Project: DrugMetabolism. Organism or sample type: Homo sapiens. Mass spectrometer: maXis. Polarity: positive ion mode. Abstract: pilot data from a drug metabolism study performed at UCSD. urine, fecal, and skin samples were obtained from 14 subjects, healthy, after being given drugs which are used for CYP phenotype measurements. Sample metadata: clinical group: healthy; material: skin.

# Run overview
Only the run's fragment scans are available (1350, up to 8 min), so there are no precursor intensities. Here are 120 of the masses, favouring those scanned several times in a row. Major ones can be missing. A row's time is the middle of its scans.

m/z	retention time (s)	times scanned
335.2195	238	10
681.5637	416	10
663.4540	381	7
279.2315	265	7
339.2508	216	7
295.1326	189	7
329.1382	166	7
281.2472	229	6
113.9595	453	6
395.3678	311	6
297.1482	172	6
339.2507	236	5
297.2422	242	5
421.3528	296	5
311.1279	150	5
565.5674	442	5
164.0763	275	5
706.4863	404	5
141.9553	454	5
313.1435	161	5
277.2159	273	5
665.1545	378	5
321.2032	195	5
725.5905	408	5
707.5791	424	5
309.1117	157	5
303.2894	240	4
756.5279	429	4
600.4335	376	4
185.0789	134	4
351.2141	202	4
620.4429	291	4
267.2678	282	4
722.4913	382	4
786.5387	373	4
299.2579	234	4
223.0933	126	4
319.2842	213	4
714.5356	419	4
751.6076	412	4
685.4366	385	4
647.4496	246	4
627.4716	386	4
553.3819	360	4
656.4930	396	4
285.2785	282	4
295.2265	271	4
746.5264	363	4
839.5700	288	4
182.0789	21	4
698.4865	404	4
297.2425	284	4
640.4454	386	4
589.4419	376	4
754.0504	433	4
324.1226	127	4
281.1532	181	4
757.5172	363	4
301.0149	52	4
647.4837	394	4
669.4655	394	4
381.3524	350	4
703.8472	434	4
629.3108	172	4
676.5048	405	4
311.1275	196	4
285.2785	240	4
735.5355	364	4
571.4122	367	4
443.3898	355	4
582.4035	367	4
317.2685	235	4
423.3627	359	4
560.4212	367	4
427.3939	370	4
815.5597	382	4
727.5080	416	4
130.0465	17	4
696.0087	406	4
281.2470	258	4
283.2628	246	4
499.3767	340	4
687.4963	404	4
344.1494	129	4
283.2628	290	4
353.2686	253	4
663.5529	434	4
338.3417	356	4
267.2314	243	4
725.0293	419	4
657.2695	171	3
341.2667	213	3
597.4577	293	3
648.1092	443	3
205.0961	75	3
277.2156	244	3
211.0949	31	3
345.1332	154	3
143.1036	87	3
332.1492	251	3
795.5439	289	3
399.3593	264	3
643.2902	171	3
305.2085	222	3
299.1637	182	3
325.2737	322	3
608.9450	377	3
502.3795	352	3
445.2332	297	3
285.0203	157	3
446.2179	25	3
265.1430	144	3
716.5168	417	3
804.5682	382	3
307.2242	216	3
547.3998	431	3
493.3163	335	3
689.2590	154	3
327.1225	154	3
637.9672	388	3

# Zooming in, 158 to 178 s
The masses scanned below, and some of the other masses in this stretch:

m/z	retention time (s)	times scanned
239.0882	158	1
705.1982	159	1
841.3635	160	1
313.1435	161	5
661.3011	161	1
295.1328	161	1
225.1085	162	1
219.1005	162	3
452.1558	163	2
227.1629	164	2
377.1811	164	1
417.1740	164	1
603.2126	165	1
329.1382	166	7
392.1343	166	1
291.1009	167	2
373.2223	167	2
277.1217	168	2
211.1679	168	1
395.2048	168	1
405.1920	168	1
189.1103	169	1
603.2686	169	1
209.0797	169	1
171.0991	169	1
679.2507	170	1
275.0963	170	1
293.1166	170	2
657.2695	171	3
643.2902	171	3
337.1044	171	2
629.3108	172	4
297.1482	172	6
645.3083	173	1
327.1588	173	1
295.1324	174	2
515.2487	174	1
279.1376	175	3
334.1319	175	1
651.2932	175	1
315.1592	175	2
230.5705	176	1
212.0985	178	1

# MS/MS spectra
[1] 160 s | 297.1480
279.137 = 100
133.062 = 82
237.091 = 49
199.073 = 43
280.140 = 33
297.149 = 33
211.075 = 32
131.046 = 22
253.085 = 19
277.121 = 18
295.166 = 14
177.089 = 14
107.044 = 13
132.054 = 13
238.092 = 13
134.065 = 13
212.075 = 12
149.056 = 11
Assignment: Ion C19H21O3+, likely [M+H]+ of C19H20O3; structure open. (p = 0.79).
Fragment ions:
- 297.149 = C19H21O3+ precursor
- 279.137 = C19H19O2+ (H2O lost)
- 253.085 = C16H13O3+ (C3H8 lost)
- 237.091 = C16H13O2+ (C3H8O lost)
- 211.075 = C14H11O2+ (C5H10O lost)
- 199.073 = C13H11O2+ (C6H10O lost)
- 177.089 = C11H13O2+

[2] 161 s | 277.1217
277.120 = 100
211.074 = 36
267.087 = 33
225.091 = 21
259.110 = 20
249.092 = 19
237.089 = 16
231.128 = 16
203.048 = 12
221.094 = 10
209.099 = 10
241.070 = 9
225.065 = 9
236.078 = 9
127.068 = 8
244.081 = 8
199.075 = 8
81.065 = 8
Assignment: Neutral losses: H2O to 259.110, C6H6 to 199.075.

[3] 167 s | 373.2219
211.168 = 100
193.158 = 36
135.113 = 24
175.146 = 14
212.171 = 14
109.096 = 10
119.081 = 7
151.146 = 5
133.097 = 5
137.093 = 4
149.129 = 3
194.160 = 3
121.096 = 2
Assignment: Ion C19H33O7+, likely [M+H]+ of C19H32O7; structure open. A better scan would help confirm this. (p = 0.74).
Fragment ions:
- 211.168 = C13H23O2+
- 193.158 = C13H21O+
- 175.146 = C13H19+

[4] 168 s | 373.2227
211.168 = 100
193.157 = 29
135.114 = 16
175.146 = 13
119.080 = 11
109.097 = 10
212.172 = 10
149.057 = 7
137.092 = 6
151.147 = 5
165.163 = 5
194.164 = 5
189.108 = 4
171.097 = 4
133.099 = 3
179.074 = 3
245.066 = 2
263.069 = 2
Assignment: [M+H]+ of C19H32O7; a weak lead is CC1=C(CCC(C)OC2OC(CO)C(O)C(O)C2O)C(C)(C)CC(=O)C1 or something close to it. (p = 0.54). Likely class: Fatty Acyls.
Fragment ions:
- 211.168 = C13H23O2+
- 193.157 = C13H21O+
- 175.146 = C13H19+
- 165.163 = C12H21+
- 151.147 = C11H19+
- 149.057 = C9H9O2+

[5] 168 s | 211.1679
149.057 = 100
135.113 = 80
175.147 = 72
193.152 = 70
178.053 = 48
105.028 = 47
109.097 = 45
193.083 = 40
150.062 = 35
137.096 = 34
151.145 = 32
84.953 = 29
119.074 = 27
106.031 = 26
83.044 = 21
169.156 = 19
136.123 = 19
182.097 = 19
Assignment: Composition C13H23O2+; not identified further. A better scan would help confirm this.

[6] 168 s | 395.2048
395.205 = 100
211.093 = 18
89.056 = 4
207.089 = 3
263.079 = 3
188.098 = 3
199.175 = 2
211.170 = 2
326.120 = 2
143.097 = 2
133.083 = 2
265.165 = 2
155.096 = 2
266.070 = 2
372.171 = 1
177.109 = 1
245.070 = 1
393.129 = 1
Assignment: Appears at about the same time as scan 4, and the two masses fit one molecule, C19H32O7, as [M+H]+ there and [M+Na]+ here. The ion is then C19H32NaO7+.
Fragment ions:
- 395.205 = C19H32NaO7+ precursor
- 265.165 = C12H25O6+
- 211.170 = C13H23O2+

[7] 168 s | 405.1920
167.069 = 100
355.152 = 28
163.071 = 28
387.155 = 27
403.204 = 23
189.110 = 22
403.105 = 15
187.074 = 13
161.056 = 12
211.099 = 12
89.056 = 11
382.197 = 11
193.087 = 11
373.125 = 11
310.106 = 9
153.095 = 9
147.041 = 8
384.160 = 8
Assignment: Ion C22H29O7+, likely [M+H]+ of C22H28O7; structure open. A better scan would help confirm this. (p = 0.75).
Chance of each structure:
- 5,5'-Dimethoxysecoisolariciresinol, COc1cc(CC(CO)C(CO)Cc2cc(OC)c(O)c(OC)c2)cc(OC)c1O as [M+H-H2O]+ 6%
- COc1cc(CC2COCC2Cc2cc(OC)c(O)c(OC)c2)cc(OC)c1O as [M+H]+ (in silico) 6%
- COc1cc(CCC(=O)CC(O)CCc2cc(OC)c(O)c(OC)c2)ccc1O as [M+H]+ 4%
- COc1cc(CCC2CC(O)CC(c3cc(OC)c(O)c(OC)c3)O2)ccc1O as [M+H]+ 3%
- none of these 81%
Fragment ions:
- 355.152 = C21H23O5+
- 189.110 = C9H17O4+
- 187.074 = C12H11O2+
- 167.069 = C9H11O3+

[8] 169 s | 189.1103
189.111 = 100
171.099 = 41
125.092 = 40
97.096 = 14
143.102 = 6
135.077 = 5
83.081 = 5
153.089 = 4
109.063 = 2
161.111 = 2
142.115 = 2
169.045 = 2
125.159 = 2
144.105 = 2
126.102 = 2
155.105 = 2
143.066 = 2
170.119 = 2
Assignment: Composition C9H17O4+; not identified further. A better scan would help confirm this.

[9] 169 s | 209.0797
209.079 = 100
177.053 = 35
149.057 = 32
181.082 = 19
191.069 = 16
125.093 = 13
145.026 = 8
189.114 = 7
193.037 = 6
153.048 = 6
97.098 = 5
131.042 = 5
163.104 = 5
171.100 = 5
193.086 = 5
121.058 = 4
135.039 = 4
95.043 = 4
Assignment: Tentative composition C11H13O4+.

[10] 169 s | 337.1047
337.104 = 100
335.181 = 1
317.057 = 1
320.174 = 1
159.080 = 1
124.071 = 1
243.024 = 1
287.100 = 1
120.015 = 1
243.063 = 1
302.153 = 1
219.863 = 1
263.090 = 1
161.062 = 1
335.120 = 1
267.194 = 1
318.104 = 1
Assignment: Composition C18H18NaO5+; not identified further. This ion alone may not settle the call.

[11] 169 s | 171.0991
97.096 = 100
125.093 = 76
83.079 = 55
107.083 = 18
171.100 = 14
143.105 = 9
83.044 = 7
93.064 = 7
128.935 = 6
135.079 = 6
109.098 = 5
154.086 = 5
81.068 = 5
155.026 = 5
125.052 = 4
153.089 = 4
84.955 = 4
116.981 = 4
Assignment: Neutral losses: CH2O2 to 125.093, CH2O2 + H2O to 107.083.

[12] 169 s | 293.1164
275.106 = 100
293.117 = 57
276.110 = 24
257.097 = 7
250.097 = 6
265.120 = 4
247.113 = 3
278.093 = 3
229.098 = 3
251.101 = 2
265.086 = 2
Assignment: Composition C19H17O3+; not identified further. Possibly formed in the source. (p = 1.00).
Fragment ions:
- 293.117 = C19H17O3+ precursor
- 275.106 = C19H15O2+ (H2O lost)
- 257.097 = C19H13O+ (2 H2O lost)

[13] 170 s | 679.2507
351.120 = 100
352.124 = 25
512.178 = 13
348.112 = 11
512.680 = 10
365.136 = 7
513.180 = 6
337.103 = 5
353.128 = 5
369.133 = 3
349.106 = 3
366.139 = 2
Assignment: Tentative composition C38H40NaO10+. This ion alone may not settle the call. (p = 0.82)

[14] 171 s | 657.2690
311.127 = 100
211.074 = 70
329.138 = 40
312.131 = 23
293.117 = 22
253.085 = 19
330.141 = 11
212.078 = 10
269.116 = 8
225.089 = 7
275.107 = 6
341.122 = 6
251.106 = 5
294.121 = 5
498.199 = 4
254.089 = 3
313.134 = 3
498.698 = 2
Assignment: Tentative composition C38H41O10+. (p = 0.83). Likely class: Diarylheptanoids.
Fragment ions:
- 341.122 = C16H21O8+
- 329.138 = C19H21O5+
- 311.127 = C19H19O4+
- 293.117 = C19H17O3+
- 275.107 = C19H15O2+
- 269.116 = C17H17O3+
- 253.085 = C16H13O3+
- 251.106 = C17H15O2+
- 225.089 = C15H13O2+
- 211.074 = C14H11O2+

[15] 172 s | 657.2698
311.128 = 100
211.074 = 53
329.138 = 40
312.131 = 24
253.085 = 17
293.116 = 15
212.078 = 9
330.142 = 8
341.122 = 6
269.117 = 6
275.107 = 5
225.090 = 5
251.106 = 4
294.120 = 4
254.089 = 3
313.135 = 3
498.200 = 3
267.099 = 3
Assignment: Tentative composition C38H41O10+. (p = 0.83). Likely class: Diarylheptanoids.
Fragment ions:
- 341.122 = C16H21O8+
- 329.138 = C19H21O5+
- 311.128 = C19H19O4+
- 293.116 = C19H17O3+
- 275.107 = C19H15O2+
- 269.117 = C17H17O3+
- 253.085 = C16H13O3+
- 225.090 = C15H13O2+
- 211.074 = C14H11O2+

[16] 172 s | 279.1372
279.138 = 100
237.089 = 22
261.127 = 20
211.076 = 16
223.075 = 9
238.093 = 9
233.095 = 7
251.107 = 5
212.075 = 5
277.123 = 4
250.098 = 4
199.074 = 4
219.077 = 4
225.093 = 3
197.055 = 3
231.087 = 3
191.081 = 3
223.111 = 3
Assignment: This mass peaks at the same time as that of scan 1, and the two masses fit one molecule, C19H20O3, as [M+H]+ there and [M+H-H2O]+ here. The ion is then C19H19O2+.
Fragment ions:
- 279.138 = C19H19O2+ precursor
- 261.127 = C19H17O+ (H2O lost)
- 251.107 = C17H15O2+ (C2H4 lost)
- 237.089 = C16H13O2+ (C3H6 lost)
- 233.095 = C17H13O+ (C2H6O lost)
- 223.111 = C16H15O+ (C3H4O lost)
- 223.075 = C15H11O2+ (C4H8 lost)
- 211.076 = C14H11O2+ (C5H8 lost)
- 199.074 = C13H11O2+ (C6H8 lost)

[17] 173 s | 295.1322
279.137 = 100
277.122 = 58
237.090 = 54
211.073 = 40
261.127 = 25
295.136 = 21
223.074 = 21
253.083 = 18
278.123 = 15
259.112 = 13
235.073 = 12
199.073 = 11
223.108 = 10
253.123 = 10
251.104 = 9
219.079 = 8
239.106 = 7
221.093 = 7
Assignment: Ion C19H19O3+, likely [M+H]+ of C19H18O3; structure open. (p = 0.83).
Chance of each structure for C19H18O3 [M+H]+:
- O=C1C=CCCc2ccc(O)c(c2)-c2cc(ccc2O)CC1 6%
- O=C1C=CCCCc2ccc(O)c(c2)-c2cc(ccc2O)C1 5%
- none of these 89%
Fragment ions:
- 277.122 = C19H17O2+ (H2O lost)
- 259.112 = C19H15O+ (2 H2O lost)
- 253.123 = C17H17O2+ (C2H2O lost)
- 253.083 = C16H13O3+ (C3H6 lost)
- 251.104 = C17H15O2+ (C2H4O lost)
- 239.106 = C16H15O2+ (C3H4O lost)
- 237.090 = C16H13O2+ (C3H6O lost)
- 235.073 = C16H11O2+ (C3H8O lost)
- 223.074 = C15H11O2+ (C4H8O lost)
- 221.093 = C16H13O+ (C3H6O2 lost)
- 219.079 = C16H11O+ (C3H8O2 lost)
- 211.073 = C14H11O2+ (C5H8O lost)
- 199.073 = C13H11O2+ (C6H8O lost)

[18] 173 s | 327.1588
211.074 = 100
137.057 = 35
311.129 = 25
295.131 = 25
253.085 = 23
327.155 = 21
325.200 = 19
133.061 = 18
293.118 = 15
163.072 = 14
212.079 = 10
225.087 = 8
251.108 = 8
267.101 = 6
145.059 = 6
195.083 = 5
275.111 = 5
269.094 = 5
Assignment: Composition C20H23O4+; not identified further. (p = 0.92).
Fragment ions:
- 327.155 = C20H23O4+ precursor
- 311.129 = C19H19O4+ (CH4 lost)
- 295.131 = C19H19O3+ (CH4O lost)
- 293.118 = C19H17O3+
- 267.101 = C17H15O3+ (C3H8O lost)
- 253.085 = C16H13O3+ (C4H10O lost)
- 251.108 = C17H15O2+ (C3H8O2 lost)
- 211.074 = C14H11O2+

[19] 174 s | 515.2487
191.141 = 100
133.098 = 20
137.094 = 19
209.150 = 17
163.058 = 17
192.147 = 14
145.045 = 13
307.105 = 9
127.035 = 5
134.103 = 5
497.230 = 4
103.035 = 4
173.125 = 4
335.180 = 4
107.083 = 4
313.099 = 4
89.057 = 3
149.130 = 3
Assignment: Composition C25H39O11+; not identified further. A better scan would help confirm this. (p = 0.90).
Fragment ions:
- 191.141 = C13H19O+
- 163.058 = C6H11O5+

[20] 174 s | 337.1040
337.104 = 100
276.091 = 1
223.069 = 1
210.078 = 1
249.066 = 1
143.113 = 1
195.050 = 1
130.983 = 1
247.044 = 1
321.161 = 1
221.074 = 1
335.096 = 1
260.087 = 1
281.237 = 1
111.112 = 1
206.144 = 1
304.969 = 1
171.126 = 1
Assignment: Tentative composition C18H18NaO5+. This ion alone may not settle the call.

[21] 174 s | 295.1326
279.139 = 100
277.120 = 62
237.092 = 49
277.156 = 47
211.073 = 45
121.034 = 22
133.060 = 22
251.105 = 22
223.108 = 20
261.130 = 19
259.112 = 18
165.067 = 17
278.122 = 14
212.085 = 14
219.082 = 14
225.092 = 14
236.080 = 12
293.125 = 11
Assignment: Tentative composition C19H19O3+.

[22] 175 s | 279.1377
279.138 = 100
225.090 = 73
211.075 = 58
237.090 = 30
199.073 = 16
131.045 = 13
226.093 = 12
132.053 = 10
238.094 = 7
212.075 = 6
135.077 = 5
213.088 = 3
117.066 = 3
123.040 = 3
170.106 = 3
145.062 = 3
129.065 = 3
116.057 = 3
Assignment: This mass peaks at the same time as that of scan 1, and together they fit one molecule, C19H20O3, as [M+H]+ there and [M+H-H2O]+ here. The ion is then C19H19O2+.
Fragment ions:
- 279.138 = C19H19O2+ precursor
- 237.090 = C16H13O2+ (C3H6 lost)
- 225.090 = C15H13O2+ (C4H6 lost)
- 213.088 = C14H13O2+ (C5H6 lost)
- 211.075 = C14H11O2+ (C5H8 lost)
- 199.073 = C13H11O2+ (C6H8 lost)

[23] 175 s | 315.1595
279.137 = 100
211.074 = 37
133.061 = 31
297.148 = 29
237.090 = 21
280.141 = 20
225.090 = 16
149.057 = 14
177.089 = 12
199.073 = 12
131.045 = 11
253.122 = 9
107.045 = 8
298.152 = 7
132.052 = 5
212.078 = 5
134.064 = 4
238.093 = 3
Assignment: [M+H]+ of C19H22O4; a weak lead is Oc1ccc2cc1Oc1ccc(cc1)CCC(O)CC(O)CC2 or something close to it. (p = 0.51).
Chance of each structure for C19H22O4 [M+H]+:
- Oc1ccc2cc1Oc1ccc(cc1)CCC(O)CC(O)CC2 32%
- Oc1ccc2cc1Oc1ccc(cc1)CCCCC(O)C(O)C2 (in silico) 4%
- Oc1ccc2cc1Oc1ccc(cc1)C(O)CCCC(O)CC2 4%
- Oc1ccc2cc1Oc1ccc(cc1)C(O)CC(O)CCCC2 3%
- none of these 57%
Fragment ions:
- 297.148 = C19H21O3+ (H2O lost)
- 279.137 = C19H19O2+ (2 H2O lost)
- 253.122 = C17H17O2+ (C2H6O2 lost)
- 237.090 = C16H13O2+
- 225.090 = C15H13O2+ (C4H10O2 lost)
- 211.074 = C14H11O2+
- 199.073 = C13H11O2+
- 177.089 = C11H13O2+

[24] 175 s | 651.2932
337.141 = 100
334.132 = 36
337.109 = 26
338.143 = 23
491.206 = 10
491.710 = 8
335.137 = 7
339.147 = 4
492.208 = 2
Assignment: Appears at about the same time as scan 23, and the two masses fit one molecule, C19H22O4, as [M+H]+ there and [2M+Na]+ here. So this ion is probably C38H44NaO8+.
Fragment ions:
- 337.109 = C20H17O5+

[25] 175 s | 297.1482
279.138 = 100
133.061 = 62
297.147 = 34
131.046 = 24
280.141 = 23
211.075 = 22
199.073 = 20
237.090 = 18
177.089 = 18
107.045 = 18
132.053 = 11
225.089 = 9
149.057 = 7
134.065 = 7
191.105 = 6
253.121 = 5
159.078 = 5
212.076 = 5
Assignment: Elutes with scan 23, and the two masses fit one molecule, C19H22O4, as [M+H]+ there and [M+H-H2O]+ here. So this ion is probably C19H21O3+.
Fragment ions:
- 297.147 = C19H21O3+ precursor
- 279.138 = C19H19O2+ (H2O lost)
- 253.121 = C17H17O2+ (C2H4O lost)
- 237.090 = C16H13O2+ (C3H8O lost)
- 225.089 = C15H13O2+ (C4H8O lost)
- 211.075 = C14H11O2+ (C5H10O lost)
- 199.073 = C13H11O2+ (C6H10O lost)
- 191.105 = C12H15O2+
- 177.089 = C11H13O2+
- 159.078 = C11H11O+

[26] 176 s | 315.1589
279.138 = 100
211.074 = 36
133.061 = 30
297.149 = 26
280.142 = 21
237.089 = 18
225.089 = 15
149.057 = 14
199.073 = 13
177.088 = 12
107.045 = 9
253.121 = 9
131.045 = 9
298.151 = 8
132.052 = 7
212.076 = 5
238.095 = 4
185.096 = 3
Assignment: [M+H]+ of C19H22O4; a weak lead is Oc1ccc2cc1Oc1ccc(cc1)CCC(O)CC(O)CC2 or something close to it. (p = 0.51).
Chance of each structure for C19H22O4 [M+H]+:
- Oc1ccc2cc1Oc1ccc(cc1)CCC(O)CC(O)CC2 32%
- Oc1ccc2cc1Oc1ccc(cc1)CCCCC(O)C(O)C2 (in silico) 4%
- Oc1ccc2cc1Oc1ccc(cc1)C(O)CCCC(O)CC2 4%
- Oc1ccc2cc1Oc1ccc(cc1)C(O)CC(O)CCCC2 3%
- none of these 57%
Fragment ions:
- 297.149 = C19H21O3+ (H2O lost)
- 279.138 = C19H19O2+ (2 H2O lost)
- 253.121 = C17H17O2+ (C2H6O2 lost)
- 237.089 = C16H13O2+
- 225.089 = C15H13O2+ (C4H10O2 lost)
- 211.074 = C14H11O2+
- 199.073 = C13H11O2+
- 177.088 = C11H13O2+

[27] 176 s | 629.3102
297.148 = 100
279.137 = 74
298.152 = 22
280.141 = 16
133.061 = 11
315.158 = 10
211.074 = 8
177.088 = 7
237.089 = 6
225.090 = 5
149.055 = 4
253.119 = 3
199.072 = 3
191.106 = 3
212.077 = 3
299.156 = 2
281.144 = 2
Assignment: Comes out with scan 23, and the two masses fit one molecule, C19H22O4, as [M+H]+ there and [2M+H]+ here. So this ion is probably C38H45O8+.
Fragment ions:
- 315.158 = C19H23O4+
- 297.148 = C19H21O3+
- 279.137 = C19H19O2+
- 237.089 = C16H13O2+
- 225.090 = C15H13O2+
- 211.074 = C14H11O2+

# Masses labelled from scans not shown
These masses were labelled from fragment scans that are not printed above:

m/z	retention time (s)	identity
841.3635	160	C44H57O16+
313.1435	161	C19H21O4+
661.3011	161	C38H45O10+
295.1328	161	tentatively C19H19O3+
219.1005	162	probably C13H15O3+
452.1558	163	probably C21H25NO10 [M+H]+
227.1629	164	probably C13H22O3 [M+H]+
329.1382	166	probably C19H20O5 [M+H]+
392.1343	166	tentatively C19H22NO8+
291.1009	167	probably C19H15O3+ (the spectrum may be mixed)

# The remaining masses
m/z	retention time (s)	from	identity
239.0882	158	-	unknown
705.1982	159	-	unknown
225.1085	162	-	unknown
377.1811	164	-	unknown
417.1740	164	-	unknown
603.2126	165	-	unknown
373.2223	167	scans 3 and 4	tentatively CC1=C(CCC(C)OC2OC(CO)C(O)C(O)C2O)C(C)(C)CC(=O)C1 or an isomer, C19H32O7 [M+H]+
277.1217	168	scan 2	unknown
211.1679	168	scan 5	probably C13H23O2+
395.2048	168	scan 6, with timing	probably [M+Na]+ of the molecule that gives 373.2223 (C19H32O7)
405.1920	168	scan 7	probably C22H28O7 [M+H]+
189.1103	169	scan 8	probably C9H17O4+
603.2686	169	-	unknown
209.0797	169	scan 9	tentatively C11H13O4+
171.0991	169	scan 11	unknown
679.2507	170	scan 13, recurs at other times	tentatively C38H40NaO10+ (perhaps background, or a peak's tail)
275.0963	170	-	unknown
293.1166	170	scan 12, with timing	probably [M+H-2H2O]+ of the molecule that gives 329.1382 (C19H20O5)
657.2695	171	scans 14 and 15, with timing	probably [2M+H]+ of the molecule that gives 329.1382 (C19H20O5)
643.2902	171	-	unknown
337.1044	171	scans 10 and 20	probably C18H18NaO5+
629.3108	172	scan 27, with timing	probably [2M+H]+ of the molecule that gives 315.1592 (tentatively Oc1ccc2cc1Oc1ccc(cc1)CCC(O)CC(O)CC2 or an isomer)
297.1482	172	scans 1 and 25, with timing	probably [M+H-H2O]+ of the molecule that gives 315.1592 (tentatively Oc1ccc2cc1Oc1ccc(cc1)CCC(O)CC(O)CC2 or an isomer)
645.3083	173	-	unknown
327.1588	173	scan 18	C20H23O4+
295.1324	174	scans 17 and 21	probably C19H18O3 [M+H]+
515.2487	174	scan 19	probably C25H39O11+
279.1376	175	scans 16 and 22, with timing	probably [M+H-2H2O]+ of the molecule that gives 315.1592 (tentatively Oc1ccc2cc1Oc1ccc(cc1)CCC(O)CC(O)CC2 or an isomer)
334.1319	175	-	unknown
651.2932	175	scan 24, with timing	probably [2M+Na]+ of the molecule that gives 315.1592 (tentatively Oc1ccc2cc1Oc1ccc(cc1)CCC(O)CC(O)CC2 or an isomer)
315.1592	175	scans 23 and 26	tentatively Oc1ccc2cc1Oc1ccc(cc1)CCC(O)CC(O)CC2 or an isomer, C19H22O4 [M+H]+
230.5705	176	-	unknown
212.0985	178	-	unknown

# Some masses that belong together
- At 166 s, 3 masses probably come from one molecule, C19H20O5: 329.1382 [M+H]+, 293.1166 [M+H-2H2O]+ and 657.2695 [2M+H]+.
- At 167 s, 2 masses probably come from one molecule, tentatively CC1=C(CCC(C)OC2OC(CO)C(O)C(O)C2O)C(C)(C)CC(=O)C1 or an isomer (C19H32O7): 373.2223 [M+H]+ and 395.2048 [M+Na]+.
- At 175 s, 5 masses probably come from one molecule, tentatively Oc1ccc2cc1Oc1ccc(cc1)CCC(O)CC(O)CC2 or an isomer (C19H22O4): 315.1592 [M+H]+, 297.1482 [M+H-H2O]+, 279.1376 [M+H-2H2O]+, 629.3108 [2M+H]+ and 651.2932 [2M+Na]+.